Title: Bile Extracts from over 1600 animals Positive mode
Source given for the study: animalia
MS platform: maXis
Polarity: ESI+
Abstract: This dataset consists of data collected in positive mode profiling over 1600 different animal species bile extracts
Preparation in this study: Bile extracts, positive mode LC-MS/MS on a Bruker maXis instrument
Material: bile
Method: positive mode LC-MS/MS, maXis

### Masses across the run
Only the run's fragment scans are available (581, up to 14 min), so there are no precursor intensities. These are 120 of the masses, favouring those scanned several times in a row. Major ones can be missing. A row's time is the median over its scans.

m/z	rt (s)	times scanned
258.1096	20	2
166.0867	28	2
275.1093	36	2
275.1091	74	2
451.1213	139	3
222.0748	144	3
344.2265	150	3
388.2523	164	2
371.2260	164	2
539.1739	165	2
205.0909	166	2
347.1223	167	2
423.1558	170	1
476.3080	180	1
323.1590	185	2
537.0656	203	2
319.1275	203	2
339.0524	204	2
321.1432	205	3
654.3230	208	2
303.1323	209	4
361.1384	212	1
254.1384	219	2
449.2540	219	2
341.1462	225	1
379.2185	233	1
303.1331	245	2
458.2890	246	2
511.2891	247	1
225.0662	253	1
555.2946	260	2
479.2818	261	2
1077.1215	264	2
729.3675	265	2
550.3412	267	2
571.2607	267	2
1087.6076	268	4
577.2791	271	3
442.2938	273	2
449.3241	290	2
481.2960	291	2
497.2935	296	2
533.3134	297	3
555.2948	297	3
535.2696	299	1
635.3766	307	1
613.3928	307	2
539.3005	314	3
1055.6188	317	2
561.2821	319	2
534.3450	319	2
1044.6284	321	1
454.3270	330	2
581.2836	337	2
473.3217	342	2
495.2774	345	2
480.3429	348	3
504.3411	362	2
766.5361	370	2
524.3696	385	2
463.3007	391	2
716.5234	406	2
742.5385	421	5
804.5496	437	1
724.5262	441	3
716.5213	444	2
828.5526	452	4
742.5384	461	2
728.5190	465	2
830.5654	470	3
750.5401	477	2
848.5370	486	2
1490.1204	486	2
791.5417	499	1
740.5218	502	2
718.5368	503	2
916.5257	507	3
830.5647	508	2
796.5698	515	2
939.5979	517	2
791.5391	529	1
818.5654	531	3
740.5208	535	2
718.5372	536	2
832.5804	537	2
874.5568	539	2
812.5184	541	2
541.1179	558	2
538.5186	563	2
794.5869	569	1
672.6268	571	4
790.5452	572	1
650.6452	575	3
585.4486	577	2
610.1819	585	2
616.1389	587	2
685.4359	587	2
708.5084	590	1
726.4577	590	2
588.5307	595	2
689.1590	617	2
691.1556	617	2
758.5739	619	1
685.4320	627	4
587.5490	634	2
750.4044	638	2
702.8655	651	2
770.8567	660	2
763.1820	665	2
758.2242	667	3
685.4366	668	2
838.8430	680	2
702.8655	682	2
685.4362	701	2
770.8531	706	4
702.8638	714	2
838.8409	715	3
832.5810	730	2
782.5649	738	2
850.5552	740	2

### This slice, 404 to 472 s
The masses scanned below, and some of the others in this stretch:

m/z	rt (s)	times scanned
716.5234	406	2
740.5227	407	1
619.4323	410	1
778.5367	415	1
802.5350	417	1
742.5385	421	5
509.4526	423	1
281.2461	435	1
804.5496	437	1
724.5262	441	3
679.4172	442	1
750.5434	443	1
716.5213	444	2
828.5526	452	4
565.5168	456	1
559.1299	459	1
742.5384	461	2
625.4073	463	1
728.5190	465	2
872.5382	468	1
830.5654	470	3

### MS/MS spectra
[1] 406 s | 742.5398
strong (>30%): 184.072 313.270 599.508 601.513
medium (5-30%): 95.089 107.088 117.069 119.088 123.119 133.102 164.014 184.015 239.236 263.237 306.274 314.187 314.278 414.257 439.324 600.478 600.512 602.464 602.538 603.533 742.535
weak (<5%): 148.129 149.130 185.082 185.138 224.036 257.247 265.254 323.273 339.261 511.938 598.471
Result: The ion is C41H77NO8P+. Confidence 0.94. Likely class: Glycerophospholipids.
Fragment ions:
  742.535: precursor
  603.533: C39H71O4+
  600.512: C35H71NO4P+
  599.508: C39H67O4+
  414.257: C18H41NO7P+
  265.254: C18H33O+
  263.237: C18H31O+
  257.247: C16H33O2+
  239.236: C16H31O+
  185.082: C9H13O4+
  184.072: C5H15NO4P+
  184.015: C7H7NO3P+
  133.102: C10H13+
  117.069: C9H9+

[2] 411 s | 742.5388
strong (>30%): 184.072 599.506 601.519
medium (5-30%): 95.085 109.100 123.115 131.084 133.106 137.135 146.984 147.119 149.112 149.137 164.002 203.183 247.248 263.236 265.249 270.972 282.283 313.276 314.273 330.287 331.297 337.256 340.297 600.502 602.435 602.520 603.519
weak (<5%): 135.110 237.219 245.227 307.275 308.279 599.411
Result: The ion is C41H77NO8P+. Confidence 0.99. Likely class: Glycerophospholipids.
Fragment ions:
  601.519: C39H69O4+
  599.506: C39H67O4+
  599.411: C33H60O7P+
  340.297: C24H38N+
  331.297: C23H39O+
  263.236: C18H31O+
  245.227: C18H29+
  237.219: C16H29O+
  184.072: C5H15NO4P+
  146.984: C4H4O4P+
  131.084: C10H11+
  123.115: C9H15+
  109.100: C8H13+
  95.085: C7H11+

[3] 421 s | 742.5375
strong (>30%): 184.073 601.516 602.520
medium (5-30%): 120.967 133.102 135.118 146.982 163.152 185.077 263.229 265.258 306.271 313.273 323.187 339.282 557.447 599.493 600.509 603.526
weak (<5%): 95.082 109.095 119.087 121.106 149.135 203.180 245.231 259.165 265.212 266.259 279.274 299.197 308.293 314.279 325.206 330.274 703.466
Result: The ion is C41H77NO8P+. Confidence 0.99. Likely class: Glycerophospholipids.
Fragment ions:
  601.516: C39H69O4+
  600.509: C35H71NO4P+
  323.187: C18H27O5+
  313.273: C19H37O3+
  308.293: C20H38NO+
  184.073: C5H15NO4P+
  135.118: C10H15+
  133.102: C10H13+
  120.967: C2H2O4P+

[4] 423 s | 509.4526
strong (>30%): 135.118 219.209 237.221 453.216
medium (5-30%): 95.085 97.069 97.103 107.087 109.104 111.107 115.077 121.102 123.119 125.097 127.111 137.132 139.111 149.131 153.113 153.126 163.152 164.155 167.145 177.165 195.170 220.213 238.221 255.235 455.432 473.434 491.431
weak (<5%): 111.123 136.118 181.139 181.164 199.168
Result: The ion is C32H61O4+. Confidence 1.00. Likely class: Fatty Acyls.
Fragment ions:
  473.434: C32H57O2+
  237.221: C16H29O+
  219.209: C16H27+
  199.168: C12H23O2+
  177.165: C13H21+
  153.126: C10H17O+
  149.131: C11H17+
  139.111: C9H15O+
  137.132: C10H17+
  127.111: C8H15O+
  125.097: C8H13O+
  121.102: C9H13+
  115.077: C6H11O2+
  107.087: C8H11+
  95.085: C7H11+

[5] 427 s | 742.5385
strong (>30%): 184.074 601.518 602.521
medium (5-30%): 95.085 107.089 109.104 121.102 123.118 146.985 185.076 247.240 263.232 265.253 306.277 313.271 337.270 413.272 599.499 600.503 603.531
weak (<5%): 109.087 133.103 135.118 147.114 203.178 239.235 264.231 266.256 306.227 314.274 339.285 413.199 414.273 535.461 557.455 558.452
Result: The ion is C41H77NO8P+. Confidence 0.99. Likely class: Glycerophospholipids.
Fragment ions:
  601.518: C39H69O4+
  337.270: C21H37O3+
  313.271: C19H37O3+
  306.277: C20H36NO+
  265.253: C18H33O+
  247.240: C18H31+
  146.985: C4H4O4P+
  123.118: C9H15+
  121.102: C9H13+
  95.085: C7H11+

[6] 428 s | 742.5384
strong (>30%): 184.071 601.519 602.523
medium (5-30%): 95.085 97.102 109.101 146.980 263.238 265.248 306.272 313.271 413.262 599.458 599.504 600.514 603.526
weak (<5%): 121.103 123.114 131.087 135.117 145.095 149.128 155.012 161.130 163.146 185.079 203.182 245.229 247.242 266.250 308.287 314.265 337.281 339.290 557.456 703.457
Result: The ion is C41H77NO8P+. Confidence 0.99. Likely class: Glycerophospholipids.
Fragment ions:
  601.519: C39H69O4+
  599.504: C39H67O4+
  413.262: C19H42O7P+
  339.290: C21H39O3+
  313.271: C19H37O3+
  263.238: C18H31O+
  247.242: C18H31+
  184.071: C5H15NO4P+
  109.101: C8H13+
  97.102: C7H13+
  95.085: C7H11+

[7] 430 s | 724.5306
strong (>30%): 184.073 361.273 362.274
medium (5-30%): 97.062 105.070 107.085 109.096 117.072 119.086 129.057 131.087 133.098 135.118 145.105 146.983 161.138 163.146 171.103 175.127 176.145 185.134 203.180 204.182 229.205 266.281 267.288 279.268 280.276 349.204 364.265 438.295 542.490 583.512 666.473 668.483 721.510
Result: The ion is C41H75NO7P+. Confidence 1.00. Likely class: Glycerophospholipids.
Fragment ions:
  583.512: C39H67O3+
  438.295: C21H45NO6P+
  361.273: C23H37O3+
  279.268: C19H35O+
  266.281: C18H36N+
  203.180: C15H23+
  185.134: C14H17+
  184.073: C5H15NO4P+
  146.983: C4H4O4P+
  135.118: C10H15+
  119.086: C9H11+
  107.085: C8H11+
  105.070: C8H9+

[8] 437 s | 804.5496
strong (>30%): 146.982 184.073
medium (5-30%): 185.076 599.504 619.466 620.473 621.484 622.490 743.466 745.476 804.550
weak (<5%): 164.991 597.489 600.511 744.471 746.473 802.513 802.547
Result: Lipid PC 38:7 (C46H78NO8P, [M+H]+); chains and positions are not fixed. Confidence 0.92.
Fragment ions:
  804.550: precursor
  745.476: C43H70O8P+
  599.504: C39H67O4+
  184.073: C5H15NO4P+

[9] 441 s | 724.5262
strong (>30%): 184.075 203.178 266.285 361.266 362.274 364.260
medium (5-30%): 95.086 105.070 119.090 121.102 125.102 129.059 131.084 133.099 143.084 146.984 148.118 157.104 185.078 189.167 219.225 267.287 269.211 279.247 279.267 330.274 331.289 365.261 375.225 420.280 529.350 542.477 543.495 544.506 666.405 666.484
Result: The ion is C41H75NO7P+. Confidence 0.99. Likely class: Glycerophospholipids.
Fragment ions:
  666.484: C38H69NO6P+
  544.506: C36H66NO2+
  279.267: C19H35O+
  269.211: C16H29O3+
  266.285: C18H36N+
  203.178: C15H23+
  146.984: C4H4O4P+
  143.084: C11H11+
  133.099: C10H13+
  131.084: C10H11+
  121.102: C9H13+
  105.070: C8H9+
  95.086: C7H11+

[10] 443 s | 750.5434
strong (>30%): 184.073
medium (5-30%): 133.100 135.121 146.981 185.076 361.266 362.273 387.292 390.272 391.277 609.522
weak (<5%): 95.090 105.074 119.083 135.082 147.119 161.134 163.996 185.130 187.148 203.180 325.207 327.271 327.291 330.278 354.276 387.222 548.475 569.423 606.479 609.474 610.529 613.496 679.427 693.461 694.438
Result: The ion is C43H77NO7P+. Confidence 0.99. Likely class: Glycerophospholipids.
Fragment ions:
  610.529: C37H73NO3P+
  203.180: C15H23+
  184.073: C5H15NO4P+
  133.100: C10H13+

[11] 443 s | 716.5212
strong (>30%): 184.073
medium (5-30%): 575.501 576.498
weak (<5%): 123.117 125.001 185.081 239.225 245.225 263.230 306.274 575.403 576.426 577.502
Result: The ion is C39H75NO8P+. Confidence 1.00. Likely class: Glycerophospholipids.
Fragment ions:
  576.498: C36H66NO4+
  575.501: C37H67O4+
  185.081: C9H13O4+
  184.073: C5H15NO4P+

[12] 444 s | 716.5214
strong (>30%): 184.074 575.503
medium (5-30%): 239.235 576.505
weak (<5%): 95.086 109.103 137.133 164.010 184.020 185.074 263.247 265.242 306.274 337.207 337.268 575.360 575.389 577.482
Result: The ion is C39H75NO8P+. Confidence 1.00. Likely class: Glycerophospholipids.
Fragment ions:
  577.482: C36H65O5+
  575.503: C37H67O4+
  239.235: C16H31O+

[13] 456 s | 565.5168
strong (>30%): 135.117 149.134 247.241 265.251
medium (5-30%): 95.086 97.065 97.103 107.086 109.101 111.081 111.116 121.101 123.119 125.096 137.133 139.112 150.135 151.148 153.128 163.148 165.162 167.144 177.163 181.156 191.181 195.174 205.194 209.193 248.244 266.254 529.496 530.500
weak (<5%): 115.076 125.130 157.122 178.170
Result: The ion is C36H69O4+. Confidence 1.00. Likely class: Fatty Acyls.
Fragment ions:
  529.496: C36H65O2+
  265.251: C18H33O+
  247.241: C18H31+
  205.194: C15H25+
  195.174: C13H23O+
  191.181: C14H23+
  177.163: C13H21+
  167.144: C11H19O+
  165.162: C12H21+
  163.148: C12H19+
  157.122: C9H17O2+
  153.128: C10H17O+
  151.148: C11H19+
  149.134: C11H17+
  139.112: C9H15O+
  137.133: C10H17+
  135.117: C10H15+
  125.096: C8H13O+
  121.101: C9H13+
  115.076: C6H11O2+
  111.116: C8H15+
  111.081: C7H11O+
  109.101: C8H13+
  107.086: C8H11+
  97.065: C6H9O+
  95.086: C7H11+

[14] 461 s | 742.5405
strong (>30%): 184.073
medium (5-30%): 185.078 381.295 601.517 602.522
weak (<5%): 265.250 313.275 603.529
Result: The ion is C41H77NO8P+. Confidence 0.99. Likely class: Glycerophospholipids.
Fragment ions:
  601.517: C39H69O4+
  184.073: C5H15NO4P+

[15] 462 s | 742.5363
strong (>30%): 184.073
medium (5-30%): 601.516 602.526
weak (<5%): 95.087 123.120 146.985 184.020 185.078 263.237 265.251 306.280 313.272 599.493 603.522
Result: The ion is C41H77NO8P+. Confidence 0.99. Likely class: Glycerophospholipids.
Fragment ions:
  602.526: C35H73NO4P+
  601.516: C39H69O4+
  184.073: C5H15NO4P+

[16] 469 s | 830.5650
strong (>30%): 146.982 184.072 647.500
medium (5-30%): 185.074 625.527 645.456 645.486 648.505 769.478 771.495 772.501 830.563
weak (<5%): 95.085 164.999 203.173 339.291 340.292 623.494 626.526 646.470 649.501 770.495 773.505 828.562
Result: The ion is C46H82NNaO8P+. Confidence 0.94. Likely class: Glycerophospholipids.
Fragment ions:
  830.563: precursor
  771.495: C43H73NaO8P+
  146.982: C2H5NaO4P+

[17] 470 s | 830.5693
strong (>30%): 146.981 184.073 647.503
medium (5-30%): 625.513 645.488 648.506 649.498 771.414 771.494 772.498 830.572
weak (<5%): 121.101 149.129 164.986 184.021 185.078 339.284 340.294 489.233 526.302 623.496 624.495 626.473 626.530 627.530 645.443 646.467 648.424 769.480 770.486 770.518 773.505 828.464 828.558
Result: The ion is C46H82NNaO8P+. Confidence 0.94. Likely class: Glycerophospholipids.
Fragment ions:
  830.572: precursor
  773.505: C43H75NaO8P+
  771.494: C43H73NaO8P+
  339.284: C19H40NaO3+
  146.981: C2H5NaO4P+

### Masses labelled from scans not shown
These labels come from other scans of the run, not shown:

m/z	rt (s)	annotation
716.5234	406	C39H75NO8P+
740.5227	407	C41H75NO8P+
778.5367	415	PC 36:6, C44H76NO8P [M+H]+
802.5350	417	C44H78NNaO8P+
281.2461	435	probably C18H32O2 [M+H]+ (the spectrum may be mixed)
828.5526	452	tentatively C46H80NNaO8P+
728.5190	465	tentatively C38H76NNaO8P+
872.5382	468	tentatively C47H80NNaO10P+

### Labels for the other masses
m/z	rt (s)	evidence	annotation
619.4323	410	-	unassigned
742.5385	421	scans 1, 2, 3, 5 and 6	C41H77NO8P+
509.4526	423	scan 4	C32H61O4+
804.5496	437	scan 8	PC 38:7, C46H78NO8P [M+H]+
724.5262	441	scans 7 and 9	C41H75NO7P+
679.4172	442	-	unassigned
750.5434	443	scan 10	C43H77NO7P+
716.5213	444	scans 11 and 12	C39H75NO8P+
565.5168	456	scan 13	C36H69O4+
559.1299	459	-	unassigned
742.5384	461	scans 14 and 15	C41H77NO8P+
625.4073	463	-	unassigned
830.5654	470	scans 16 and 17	C46H82NNaO8P+